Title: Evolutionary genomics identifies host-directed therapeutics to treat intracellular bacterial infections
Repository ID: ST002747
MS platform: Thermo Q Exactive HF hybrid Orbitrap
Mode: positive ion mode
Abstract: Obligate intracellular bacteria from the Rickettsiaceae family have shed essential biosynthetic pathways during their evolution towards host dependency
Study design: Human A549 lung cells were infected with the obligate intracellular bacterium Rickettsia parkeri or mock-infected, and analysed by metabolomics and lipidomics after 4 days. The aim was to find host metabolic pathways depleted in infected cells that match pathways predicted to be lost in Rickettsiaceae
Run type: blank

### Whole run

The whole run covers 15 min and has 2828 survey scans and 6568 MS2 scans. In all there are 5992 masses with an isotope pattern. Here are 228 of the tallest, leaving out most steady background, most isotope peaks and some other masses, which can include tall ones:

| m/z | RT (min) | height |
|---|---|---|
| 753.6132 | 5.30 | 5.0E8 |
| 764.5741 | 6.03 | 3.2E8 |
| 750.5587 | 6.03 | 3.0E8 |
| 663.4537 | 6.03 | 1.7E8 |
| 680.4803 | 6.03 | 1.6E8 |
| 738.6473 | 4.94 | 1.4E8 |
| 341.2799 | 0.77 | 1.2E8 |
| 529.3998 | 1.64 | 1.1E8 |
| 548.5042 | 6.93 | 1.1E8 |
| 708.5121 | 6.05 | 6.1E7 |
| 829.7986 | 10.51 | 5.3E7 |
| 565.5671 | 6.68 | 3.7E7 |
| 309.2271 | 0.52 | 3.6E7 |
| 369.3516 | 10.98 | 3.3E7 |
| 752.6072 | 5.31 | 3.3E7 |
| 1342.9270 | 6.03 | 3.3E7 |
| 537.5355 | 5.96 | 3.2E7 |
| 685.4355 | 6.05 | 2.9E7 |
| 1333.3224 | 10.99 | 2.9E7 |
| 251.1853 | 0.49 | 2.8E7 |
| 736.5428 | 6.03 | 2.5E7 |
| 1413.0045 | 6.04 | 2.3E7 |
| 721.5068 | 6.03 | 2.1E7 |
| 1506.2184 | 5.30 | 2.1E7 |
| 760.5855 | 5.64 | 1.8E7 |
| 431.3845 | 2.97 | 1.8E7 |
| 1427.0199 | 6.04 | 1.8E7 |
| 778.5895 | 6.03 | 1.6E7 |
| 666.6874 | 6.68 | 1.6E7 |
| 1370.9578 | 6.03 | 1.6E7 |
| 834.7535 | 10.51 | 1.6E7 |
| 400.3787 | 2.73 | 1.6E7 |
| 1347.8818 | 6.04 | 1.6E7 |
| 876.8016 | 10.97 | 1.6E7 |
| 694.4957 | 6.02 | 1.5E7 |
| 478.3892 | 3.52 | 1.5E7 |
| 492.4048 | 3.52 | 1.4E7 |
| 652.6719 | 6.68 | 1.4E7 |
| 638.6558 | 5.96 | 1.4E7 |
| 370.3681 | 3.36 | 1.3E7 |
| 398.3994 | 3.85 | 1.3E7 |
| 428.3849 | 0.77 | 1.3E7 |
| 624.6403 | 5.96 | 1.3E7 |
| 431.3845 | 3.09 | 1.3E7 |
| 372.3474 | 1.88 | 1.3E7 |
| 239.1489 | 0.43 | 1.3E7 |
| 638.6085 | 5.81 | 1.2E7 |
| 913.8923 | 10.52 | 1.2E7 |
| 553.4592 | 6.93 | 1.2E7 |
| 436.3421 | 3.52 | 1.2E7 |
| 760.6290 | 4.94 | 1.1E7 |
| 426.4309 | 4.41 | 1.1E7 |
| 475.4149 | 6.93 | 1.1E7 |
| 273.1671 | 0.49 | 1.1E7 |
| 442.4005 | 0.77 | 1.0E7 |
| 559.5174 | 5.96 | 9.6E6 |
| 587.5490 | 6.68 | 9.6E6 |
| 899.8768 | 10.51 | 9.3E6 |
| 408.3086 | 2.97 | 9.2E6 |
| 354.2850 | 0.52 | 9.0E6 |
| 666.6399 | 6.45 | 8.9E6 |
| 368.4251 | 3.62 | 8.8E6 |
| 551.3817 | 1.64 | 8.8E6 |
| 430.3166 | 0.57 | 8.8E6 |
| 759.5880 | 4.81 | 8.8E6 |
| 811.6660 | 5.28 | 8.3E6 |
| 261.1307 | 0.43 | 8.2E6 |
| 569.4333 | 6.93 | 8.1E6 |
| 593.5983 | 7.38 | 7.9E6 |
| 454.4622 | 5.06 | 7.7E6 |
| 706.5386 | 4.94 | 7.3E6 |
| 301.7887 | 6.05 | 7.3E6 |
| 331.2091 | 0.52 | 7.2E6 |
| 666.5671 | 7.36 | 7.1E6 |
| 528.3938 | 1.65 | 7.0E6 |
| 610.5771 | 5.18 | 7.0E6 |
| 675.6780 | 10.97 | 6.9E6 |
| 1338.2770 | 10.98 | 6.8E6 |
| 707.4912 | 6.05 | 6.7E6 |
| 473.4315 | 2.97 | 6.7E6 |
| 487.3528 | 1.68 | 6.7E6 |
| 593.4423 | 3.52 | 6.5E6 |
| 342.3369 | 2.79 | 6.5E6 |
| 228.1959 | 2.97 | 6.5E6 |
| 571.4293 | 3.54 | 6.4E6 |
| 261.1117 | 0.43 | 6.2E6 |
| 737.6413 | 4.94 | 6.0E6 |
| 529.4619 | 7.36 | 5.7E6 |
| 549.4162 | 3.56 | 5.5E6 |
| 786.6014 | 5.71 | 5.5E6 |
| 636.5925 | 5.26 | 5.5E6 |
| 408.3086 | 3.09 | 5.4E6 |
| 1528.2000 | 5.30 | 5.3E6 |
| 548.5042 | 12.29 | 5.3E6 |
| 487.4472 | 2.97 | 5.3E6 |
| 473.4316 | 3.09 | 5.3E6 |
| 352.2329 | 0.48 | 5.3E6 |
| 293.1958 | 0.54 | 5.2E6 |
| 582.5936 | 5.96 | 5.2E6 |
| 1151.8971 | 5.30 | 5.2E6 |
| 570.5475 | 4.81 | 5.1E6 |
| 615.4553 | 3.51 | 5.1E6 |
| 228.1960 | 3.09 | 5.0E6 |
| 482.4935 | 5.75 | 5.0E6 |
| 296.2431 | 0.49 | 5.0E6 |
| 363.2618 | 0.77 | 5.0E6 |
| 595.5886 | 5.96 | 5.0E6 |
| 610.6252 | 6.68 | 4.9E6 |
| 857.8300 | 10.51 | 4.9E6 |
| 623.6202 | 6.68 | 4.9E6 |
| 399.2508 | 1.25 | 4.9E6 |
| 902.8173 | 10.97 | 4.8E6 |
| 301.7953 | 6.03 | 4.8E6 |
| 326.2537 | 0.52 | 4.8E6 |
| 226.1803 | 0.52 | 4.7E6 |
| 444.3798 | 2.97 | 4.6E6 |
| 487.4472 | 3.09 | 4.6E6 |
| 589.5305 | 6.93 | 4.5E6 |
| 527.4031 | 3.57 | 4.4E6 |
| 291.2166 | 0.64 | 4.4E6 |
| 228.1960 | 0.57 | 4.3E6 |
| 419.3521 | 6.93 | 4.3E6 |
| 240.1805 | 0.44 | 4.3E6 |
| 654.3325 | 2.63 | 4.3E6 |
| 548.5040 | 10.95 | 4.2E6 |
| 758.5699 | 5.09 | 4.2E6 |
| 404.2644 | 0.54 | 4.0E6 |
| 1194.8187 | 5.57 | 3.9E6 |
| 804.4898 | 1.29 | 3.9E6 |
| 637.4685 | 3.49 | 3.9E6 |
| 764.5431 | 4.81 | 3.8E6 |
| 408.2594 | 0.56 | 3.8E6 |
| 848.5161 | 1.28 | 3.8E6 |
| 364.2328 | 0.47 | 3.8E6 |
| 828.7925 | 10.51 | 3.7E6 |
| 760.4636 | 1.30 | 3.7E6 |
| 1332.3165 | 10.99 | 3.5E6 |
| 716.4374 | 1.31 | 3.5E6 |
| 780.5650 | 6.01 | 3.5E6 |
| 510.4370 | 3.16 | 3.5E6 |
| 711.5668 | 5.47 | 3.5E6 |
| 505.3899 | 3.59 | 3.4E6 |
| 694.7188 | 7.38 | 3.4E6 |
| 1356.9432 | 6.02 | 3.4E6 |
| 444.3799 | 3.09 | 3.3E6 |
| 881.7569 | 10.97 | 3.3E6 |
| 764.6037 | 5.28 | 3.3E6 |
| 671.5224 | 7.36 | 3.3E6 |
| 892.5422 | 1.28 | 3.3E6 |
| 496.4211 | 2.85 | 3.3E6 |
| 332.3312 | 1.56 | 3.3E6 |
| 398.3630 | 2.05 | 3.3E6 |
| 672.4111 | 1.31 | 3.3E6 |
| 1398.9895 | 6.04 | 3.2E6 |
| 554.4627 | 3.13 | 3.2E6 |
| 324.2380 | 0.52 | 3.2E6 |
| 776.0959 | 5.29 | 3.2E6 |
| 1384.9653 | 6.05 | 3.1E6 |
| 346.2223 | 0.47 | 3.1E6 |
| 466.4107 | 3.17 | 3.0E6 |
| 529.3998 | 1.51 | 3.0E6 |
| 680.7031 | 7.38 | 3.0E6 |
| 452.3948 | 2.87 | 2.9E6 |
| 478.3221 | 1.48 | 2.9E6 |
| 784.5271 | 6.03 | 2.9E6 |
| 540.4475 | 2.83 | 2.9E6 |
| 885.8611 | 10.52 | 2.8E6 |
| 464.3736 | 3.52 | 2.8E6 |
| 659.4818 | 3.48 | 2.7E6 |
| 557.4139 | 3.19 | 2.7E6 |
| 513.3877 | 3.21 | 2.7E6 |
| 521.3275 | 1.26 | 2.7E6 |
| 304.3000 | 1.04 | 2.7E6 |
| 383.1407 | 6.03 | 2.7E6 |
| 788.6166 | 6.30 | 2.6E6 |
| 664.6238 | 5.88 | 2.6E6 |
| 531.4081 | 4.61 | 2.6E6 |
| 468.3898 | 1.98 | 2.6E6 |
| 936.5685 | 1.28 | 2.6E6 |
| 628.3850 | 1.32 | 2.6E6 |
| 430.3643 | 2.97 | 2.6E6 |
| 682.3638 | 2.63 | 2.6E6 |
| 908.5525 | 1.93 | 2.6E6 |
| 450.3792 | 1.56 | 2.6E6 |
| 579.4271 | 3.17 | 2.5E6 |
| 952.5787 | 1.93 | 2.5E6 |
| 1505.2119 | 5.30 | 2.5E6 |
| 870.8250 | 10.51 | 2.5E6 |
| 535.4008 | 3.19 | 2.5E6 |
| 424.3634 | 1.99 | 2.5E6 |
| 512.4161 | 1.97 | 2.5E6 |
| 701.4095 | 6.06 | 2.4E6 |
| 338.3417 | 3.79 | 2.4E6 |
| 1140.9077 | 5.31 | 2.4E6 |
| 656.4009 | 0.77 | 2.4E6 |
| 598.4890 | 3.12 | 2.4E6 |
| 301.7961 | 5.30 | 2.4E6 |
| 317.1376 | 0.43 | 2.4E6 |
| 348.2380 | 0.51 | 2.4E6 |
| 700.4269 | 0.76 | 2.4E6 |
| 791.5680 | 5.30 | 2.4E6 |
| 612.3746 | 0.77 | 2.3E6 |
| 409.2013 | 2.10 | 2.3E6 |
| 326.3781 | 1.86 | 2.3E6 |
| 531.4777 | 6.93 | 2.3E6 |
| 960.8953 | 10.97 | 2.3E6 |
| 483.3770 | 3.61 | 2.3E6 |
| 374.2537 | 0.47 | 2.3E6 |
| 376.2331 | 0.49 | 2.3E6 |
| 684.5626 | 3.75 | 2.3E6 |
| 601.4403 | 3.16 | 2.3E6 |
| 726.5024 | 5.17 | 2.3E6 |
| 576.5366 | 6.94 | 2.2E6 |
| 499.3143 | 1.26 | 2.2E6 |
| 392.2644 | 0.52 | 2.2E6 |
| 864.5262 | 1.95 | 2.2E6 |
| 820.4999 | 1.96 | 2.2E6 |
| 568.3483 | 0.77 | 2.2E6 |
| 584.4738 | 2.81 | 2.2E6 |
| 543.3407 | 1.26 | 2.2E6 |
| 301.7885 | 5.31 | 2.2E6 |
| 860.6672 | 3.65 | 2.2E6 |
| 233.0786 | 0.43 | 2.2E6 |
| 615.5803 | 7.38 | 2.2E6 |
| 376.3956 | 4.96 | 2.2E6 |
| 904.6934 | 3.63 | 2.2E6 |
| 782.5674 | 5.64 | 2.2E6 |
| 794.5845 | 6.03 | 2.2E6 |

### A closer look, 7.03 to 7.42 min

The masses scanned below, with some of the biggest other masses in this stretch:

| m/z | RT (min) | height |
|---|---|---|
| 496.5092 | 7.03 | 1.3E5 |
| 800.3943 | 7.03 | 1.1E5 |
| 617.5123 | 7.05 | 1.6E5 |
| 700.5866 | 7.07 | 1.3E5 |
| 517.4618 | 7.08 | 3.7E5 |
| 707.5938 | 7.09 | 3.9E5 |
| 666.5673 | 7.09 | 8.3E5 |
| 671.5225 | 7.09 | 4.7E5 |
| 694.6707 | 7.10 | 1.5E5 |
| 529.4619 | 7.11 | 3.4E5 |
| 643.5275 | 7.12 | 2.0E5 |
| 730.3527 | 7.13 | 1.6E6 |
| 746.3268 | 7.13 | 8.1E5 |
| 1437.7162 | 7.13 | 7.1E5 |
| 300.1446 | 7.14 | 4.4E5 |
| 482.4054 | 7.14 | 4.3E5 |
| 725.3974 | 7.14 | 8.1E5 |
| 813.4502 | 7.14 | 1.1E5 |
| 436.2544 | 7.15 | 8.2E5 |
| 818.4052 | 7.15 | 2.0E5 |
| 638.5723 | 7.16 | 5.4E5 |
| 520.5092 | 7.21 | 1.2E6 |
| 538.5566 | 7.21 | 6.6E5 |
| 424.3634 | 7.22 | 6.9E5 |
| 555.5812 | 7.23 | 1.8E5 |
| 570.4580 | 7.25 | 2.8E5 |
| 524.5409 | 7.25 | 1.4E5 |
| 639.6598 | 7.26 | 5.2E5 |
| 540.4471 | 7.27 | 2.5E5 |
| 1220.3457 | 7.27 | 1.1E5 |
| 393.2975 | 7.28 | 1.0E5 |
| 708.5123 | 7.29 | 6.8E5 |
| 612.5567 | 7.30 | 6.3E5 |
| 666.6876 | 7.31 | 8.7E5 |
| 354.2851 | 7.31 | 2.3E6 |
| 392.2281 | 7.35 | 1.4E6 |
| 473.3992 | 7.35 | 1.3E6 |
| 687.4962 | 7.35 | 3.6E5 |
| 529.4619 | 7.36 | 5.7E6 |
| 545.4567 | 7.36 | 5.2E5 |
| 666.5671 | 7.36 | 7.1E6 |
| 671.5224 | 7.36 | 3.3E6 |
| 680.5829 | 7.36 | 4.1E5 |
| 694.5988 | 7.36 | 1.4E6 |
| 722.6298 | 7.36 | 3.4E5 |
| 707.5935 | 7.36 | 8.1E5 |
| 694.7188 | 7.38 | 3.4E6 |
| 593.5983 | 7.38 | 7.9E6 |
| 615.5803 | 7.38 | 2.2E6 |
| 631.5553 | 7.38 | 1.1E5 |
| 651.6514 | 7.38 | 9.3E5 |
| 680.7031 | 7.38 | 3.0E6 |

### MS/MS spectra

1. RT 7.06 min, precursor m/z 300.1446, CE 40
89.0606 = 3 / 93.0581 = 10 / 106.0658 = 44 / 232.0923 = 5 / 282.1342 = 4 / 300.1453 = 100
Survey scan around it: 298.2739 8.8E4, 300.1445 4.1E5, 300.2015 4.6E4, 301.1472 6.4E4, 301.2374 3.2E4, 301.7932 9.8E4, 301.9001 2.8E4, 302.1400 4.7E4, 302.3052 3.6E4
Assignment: Peaks explained: 106.0658 C7H8N+, 89.0606 C4H9O2+. Best formula C14H21NO6 as [M+H]+; not identified further.

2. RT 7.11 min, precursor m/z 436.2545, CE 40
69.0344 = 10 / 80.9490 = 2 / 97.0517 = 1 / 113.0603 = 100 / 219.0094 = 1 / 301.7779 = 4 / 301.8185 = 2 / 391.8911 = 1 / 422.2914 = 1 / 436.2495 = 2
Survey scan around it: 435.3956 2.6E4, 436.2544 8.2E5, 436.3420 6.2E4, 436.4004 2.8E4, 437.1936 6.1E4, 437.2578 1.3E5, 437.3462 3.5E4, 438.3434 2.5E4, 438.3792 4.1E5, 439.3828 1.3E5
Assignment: Peaks explained: 113.0603 C6H9O2+, 69.0344 C4H5O+. [M+NH4]+ of C20H34O9; best candidate, uncertain: C=C(C)C(=O)OCCOCCOCCOCCOCCOCCOC(=O)C(=C)C. Confidence 0.68.
Ranked candidates for C20H34O9 [M+NH4]+: 68% C=C(C)C(=O)OCCOCCOCCOCCOCCOCCOC(=O)C(=C)C; 32% none of these

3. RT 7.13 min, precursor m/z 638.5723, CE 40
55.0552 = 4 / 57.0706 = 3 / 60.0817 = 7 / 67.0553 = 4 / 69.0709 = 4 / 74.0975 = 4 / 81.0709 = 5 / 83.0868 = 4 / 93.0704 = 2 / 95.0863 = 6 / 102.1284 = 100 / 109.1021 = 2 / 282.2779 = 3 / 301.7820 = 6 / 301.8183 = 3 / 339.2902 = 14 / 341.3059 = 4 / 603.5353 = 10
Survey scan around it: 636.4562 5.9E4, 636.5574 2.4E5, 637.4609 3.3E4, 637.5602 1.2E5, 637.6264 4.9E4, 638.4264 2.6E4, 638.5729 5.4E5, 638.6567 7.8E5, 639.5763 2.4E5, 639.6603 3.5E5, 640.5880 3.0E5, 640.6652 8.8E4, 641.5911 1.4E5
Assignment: Fragments: 95.0863 C7H11+, 81.0709 C6H9+. Ion formula C39H76NO5+; adduct and structure open. Confidence 1.00.

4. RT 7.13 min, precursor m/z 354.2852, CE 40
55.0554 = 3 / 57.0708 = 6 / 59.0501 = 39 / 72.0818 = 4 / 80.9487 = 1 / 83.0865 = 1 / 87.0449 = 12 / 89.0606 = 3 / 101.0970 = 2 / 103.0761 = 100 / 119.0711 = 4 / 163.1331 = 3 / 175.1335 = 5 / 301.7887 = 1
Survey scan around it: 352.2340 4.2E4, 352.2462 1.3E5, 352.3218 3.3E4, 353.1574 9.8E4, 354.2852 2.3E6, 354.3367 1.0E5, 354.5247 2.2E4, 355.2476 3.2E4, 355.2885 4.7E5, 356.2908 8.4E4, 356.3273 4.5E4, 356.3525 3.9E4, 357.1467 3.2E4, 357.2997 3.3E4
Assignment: Peaks explained: 103.0761 C5H11O2+, 59.0501 C3H7O+. Likely formula C17H36O6 ([M+NH4]+, ion C17H40NO6+). Confidence 0.95.
Ranked candidates for C17H36O6 [M+NH4]+: 38% CCCCOCCOCCOCOCCOCCOCCCC; 62% none of these

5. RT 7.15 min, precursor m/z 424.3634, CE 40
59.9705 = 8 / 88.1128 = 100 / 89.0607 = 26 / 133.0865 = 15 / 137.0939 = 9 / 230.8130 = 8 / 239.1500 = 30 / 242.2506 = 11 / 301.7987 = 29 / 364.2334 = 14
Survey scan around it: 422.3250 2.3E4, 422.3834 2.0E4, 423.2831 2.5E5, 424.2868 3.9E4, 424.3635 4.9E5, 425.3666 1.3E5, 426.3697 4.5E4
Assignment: Ion formula C22H50NO6+; adduct and structure open. Confidence 0.94. Class: Organooxygen compounds.

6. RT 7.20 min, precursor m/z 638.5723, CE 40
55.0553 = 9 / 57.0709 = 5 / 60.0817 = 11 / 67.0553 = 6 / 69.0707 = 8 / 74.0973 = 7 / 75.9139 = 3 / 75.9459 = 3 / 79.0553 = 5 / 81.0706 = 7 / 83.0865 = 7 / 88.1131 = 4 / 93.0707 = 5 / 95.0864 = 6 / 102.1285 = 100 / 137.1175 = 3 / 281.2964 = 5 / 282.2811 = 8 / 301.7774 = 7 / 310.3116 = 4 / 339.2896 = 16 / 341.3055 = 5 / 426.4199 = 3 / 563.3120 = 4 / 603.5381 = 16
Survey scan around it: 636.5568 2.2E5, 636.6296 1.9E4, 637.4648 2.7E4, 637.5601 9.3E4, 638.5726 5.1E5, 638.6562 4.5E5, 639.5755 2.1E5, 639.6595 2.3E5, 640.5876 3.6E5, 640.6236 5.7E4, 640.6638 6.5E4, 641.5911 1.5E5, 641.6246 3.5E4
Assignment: Peaks explained: 603.5381 C39H71O4+, 55.0553 C4H7+. Ion formula C39H76NO5+; adduct and structure open. Confidence 1.00. Class: Glycerolipids.

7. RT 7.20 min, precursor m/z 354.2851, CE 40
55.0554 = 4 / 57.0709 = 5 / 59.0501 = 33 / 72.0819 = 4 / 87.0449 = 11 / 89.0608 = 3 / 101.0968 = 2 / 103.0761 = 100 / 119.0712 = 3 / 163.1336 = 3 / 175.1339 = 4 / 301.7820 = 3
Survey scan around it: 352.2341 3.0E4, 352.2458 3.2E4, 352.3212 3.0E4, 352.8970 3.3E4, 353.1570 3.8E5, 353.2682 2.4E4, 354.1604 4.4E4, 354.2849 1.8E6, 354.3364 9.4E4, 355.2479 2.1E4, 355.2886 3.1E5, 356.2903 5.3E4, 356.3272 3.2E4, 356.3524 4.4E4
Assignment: Likely formula C17H36O6 ([M+NH4]+, ion C17H40NO6+). Confidence 0.95. Class: Organooxygen compounds.
Ranked candidates for C17H36O6 [M+NH4]+: 38% CCCCOCCOCCOCOCCOCCOCCCC; 62% none of these

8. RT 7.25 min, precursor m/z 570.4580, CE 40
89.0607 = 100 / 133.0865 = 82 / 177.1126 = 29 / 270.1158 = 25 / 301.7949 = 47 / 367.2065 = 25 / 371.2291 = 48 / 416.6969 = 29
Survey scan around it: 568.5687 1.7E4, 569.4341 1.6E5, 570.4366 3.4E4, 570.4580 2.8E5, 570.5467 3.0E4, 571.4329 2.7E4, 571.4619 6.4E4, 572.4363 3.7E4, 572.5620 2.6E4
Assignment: Assigned product ions: 371.2291 C16H35O9+, 177.1126 C8H17O4+, 133.0865 C6H13O3+, 89.0607 C4H9O2+. Likely formula C29H60O9 ([M+NH4]+, ion C29H64NO9+). Confidence 0.91.
Ranked candidates for C29H60O9 [M+NH4]+: 26% CCCCCCCCCCCC(C)OCCOCCOCCOCCOCCOCCOCCOCCO; 14% CCCCCCCCCCCCCOCCOCCOCCOCCOCCOCCOCCOCCO; 4% CCCCCCCCCCC(CC)OCCOCCOCCOCCOCCOCCOCCOCCO (in silico); 3% CCCCCCC(CCCCCC)OCCOCCOCCOCCOCCOCCOCCOCCO (in silico); 53% none of these

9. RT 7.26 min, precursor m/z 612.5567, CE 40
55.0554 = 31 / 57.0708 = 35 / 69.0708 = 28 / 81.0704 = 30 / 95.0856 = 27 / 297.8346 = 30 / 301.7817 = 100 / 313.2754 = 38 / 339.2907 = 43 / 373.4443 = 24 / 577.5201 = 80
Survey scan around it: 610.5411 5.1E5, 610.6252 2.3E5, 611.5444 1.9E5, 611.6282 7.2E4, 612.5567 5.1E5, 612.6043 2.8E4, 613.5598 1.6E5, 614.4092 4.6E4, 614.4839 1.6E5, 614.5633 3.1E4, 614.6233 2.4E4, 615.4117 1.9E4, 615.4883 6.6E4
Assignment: Level 3: DG 16:0_18:1 | C37H70O5 | [M+NH4]+. Double-bond positions are not determined.

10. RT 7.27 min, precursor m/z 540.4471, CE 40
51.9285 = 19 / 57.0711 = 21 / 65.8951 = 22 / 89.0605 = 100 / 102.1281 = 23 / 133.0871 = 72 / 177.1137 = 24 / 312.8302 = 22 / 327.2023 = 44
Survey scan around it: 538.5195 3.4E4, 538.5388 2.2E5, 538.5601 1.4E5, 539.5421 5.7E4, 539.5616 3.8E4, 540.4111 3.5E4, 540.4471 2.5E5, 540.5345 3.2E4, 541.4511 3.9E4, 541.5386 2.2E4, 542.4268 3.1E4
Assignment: Ion formula C28H62NO8+; adduct and structure open. Confidence 0.98. Class: Organooxygen compounds.

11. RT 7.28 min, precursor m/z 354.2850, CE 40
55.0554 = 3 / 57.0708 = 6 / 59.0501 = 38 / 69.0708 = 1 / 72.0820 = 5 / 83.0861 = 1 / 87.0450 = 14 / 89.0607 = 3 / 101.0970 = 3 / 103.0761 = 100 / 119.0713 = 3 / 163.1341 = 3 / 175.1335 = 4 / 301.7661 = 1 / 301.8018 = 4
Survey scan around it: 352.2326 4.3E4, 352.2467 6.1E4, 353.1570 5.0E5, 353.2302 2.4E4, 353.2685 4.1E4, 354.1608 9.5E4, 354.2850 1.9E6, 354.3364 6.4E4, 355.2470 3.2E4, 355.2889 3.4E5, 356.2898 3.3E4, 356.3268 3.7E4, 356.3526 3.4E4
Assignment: Fragment formulas: 103.0761 C5H11O2+, 87.0450 C4H7O2+, 59.0501 C3H7O+, 57.0708 C4H9+. Likely formula C17H36O6 ([M+NH4]+, ion C17H40NO6+). Confidence 0.95. Class: Organooxygen compounds.
Ranked candidates for C17H36O6 [M+NH4]+: 38% CCCCOCCOCCOCOCCOCCOCCCC; 62% none of these

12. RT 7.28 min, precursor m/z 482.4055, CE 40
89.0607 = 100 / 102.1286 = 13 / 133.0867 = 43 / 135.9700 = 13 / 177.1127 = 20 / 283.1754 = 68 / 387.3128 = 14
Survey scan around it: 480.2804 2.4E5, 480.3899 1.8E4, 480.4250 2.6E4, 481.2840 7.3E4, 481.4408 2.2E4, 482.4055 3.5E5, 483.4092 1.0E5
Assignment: Likely formula C25H52O7 ([M+NH4]+, ion C25H56NO7+). Confidence 0.92.
Ranked candidates for C25H52O7 [M+NH4]+: 28% CCCCCCCCCCCCCOCCOCCOCCOCCOCCOCCO; 6% CCCCCCCCCCCC(C)OCCOCCOCCOCCOCCOCCO (in silico); 66% none of these

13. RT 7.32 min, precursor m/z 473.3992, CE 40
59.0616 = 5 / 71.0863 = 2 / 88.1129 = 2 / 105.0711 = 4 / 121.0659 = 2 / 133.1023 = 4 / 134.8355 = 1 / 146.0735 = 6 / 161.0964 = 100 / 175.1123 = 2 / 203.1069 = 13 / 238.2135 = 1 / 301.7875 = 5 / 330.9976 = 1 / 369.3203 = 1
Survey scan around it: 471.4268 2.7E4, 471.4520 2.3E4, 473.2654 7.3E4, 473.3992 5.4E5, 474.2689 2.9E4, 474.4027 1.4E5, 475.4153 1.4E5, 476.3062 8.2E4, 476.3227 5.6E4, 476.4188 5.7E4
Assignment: Assigned ions: 161.0964 C11H13O+, 133.1023 C10H13+. Best ion formula, uncertain: C31H53O3+. Confidence 0.78.

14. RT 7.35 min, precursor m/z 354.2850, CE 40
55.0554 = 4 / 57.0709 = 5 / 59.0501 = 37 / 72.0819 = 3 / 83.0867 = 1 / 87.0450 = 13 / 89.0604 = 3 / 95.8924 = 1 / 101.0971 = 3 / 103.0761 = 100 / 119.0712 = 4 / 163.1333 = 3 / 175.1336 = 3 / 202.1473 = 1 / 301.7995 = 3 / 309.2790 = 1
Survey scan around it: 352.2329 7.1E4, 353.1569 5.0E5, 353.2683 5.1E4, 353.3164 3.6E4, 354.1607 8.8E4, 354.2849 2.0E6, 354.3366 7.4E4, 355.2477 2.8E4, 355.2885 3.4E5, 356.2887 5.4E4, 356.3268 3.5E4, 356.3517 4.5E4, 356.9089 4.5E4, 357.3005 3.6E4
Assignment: Likely formula C17H36O6 ([M+NH4]+, ion C17H40NO6+). Confidence 0.95.
Ranked candidates for C17H36O6 [M+NH4]+: 38% CCCCOCCOCCOCOCCOCCOCCCC; 62% none of these

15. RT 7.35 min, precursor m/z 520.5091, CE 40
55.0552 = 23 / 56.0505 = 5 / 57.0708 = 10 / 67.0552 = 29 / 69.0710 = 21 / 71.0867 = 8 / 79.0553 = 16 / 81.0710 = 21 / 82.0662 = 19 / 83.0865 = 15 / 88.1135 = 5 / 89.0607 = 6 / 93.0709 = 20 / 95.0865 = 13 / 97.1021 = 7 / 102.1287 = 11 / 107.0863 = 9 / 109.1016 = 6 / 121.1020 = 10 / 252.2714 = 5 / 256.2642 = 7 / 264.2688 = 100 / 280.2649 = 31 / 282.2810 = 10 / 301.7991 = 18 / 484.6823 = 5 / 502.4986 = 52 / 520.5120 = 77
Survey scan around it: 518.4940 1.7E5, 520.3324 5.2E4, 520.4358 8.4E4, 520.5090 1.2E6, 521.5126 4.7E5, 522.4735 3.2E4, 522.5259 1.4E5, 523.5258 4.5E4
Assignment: Fragments: 280.2649 C18H34NO+, 93.0709 C7H9+, 81.0710 C6H9+, 69.0710 C5H9+, 67.0552 C5H7+, 55.0552 C4H7+. Ion formula C34H66NO2+; adduct and structure open. Confidence 0.99.

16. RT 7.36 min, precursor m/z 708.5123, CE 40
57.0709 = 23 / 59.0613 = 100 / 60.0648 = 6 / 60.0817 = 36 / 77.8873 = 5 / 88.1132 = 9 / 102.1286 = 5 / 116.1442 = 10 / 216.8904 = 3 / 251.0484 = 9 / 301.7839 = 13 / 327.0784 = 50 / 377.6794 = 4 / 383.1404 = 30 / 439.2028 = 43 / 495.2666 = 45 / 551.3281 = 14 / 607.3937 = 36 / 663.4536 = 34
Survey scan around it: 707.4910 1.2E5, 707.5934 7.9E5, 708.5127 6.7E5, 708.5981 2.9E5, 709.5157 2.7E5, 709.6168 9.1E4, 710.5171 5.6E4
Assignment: Low-mass fragments fit 116.1442 C7H18N+, 102.1286 C6H16N+, 88.1132 C5H14N+, 60.0817 C3H10N+.

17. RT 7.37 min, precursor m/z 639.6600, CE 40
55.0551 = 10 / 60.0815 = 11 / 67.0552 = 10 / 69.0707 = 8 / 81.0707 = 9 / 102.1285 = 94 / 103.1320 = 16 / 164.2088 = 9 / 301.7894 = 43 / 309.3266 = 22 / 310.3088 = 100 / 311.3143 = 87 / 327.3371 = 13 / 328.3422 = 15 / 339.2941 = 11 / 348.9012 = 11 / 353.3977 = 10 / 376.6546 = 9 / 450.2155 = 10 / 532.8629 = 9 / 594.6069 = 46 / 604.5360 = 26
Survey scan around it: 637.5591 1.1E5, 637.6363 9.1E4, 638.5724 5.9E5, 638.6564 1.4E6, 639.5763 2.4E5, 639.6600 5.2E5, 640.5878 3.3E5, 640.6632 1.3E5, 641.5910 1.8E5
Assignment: Neutral losses: C2H7N to 594.6069. Low-mass fragments fit 102.1285 C6H16N+, 81.0707 C6H9+, 69.0707 C5H9+, 60.0815 C3H10N+.

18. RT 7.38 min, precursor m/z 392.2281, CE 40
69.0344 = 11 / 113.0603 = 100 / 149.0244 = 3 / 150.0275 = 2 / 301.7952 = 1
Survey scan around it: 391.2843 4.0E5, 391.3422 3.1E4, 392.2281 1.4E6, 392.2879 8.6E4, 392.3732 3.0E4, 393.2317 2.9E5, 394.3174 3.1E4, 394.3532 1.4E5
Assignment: Ion formula C18H34NO8+; adduct and structure open. Confidence 1.00.

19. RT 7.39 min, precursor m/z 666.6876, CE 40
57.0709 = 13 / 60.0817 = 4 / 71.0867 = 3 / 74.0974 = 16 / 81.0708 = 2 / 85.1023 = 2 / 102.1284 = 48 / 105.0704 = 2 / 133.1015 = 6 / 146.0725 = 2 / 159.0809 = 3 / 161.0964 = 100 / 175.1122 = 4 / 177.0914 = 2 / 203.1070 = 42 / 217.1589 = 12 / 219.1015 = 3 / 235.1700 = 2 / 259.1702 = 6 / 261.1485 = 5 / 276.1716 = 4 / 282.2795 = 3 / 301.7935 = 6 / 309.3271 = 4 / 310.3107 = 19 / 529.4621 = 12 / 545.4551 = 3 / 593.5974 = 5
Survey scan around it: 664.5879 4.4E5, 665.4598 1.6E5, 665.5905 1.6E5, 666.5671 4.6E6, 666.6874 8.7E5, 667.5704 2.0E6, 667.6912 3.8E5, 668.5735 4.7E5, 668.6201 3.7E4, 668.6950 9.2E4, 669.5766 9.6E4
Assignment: Low-mass fragments fit 102.1284 C6H16N+, 74.0974 C4H12N+. The spectrum may be mixed.

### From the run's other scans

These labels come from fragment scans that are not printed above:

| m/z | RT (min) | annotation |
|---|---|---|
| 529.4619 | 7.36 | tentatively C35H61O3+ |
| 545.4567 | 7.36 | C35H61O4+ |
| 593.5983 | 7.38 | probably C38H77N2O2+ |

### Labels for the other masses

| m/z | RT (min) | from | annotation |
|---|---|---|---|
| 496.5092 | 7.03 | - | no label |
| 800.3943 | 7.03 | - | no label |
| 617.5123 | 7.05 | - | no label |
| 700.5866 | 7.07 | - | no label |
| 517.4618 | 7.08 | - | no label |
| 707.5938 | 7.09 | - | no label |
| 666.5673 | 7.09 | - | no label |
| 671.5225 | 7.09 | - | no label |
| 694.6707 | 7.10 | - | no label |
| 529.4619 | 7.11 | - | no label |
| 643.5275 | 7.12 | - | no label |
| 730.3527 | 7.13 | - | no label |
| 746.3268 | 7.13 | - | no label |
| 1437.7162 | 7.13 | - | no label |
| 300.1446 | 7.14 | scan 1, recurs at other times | probably C14H21NO6 [M+H]+ (perhaps background, or a peak's tail) |
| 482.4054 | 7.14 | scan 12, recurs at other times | probably C25H52O7 [M+NH4]+ (perhaps background, or a peak's tail) |
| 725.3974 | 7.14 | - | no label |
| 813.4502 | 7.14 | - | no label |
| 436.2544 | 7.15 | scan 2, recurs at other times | tentatively C=C(C)C(=O)OCCOCCOCCOCCOCCOCCOC(=O)C(=C)C, C20H34O9 [M+NH4]+, usually a lab contaminant (perhaps background, or a peak's tail) |
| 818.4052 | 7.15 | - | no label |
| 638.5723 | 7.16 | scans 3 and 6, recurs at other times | C39H76NO5+ (perhaps background, or a peak's tail) |
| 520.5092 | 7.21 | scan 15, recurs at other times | C34H66NO2+ (perhaps background, or a peak's tail) |
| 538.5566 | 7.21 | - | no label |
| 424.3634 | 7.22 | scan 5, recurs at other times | C22H50NO6+ (perhaps background, or a peak's tail) |
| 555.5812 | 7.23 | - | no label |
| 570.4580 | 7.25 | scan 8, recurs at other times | probably C29H60O9 [M+NH4]+ (perhaps background, or a peak's tail) |
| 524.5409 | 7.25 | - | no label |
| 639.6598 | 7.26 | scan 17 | no label |
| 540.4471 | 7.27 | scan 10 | C28H62NO8+ |
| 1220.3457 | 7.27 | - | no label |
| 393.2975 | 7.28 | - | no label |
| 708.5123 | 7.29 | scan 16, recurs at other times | no label (perhaps background, or a peak's tail) |
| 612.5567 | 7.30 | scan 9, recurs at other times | DG 16:0_18:1, C37H70O5 [M+NH4]+ (perhaps background, or a peak's tail) |
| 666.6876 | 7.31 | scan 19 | no label |
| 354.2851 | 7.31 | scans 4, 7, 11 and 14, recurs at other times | probably C17H36O6 [M+NH4]+ (perhaps background, or a peak's tail) |
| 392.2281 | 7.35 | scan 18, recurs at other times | C18H34NO8+ (perhaps background, or a peak's tail) |
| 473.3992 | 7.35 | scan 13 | tentatively C31H53O3+ |
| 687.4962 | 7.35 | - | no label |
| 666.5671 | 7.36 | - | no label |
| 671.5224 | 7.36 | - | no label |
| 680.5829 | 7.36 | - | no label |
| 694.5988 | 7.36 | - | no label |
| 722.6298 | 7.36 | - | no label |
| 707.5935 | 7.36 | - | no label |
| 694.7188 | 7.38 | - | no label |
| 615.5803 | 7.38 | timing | probably [M+Na]+ of the molecule that gives 593.5983 (C38H76N2O2) |
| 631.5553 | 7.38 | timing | probably [M+K]+ of the molecule that gives 593.5983 (C38H76N2O2) |
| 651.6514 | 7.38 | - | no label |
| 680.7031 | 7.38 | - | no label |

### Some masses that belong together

- At 7.38 min, 3 masses probably come from one molecule, C38H76N2O2: 593.5983 [M+H]+, 615.5803 [M+Na]+ and 631.5553 [M+K]+.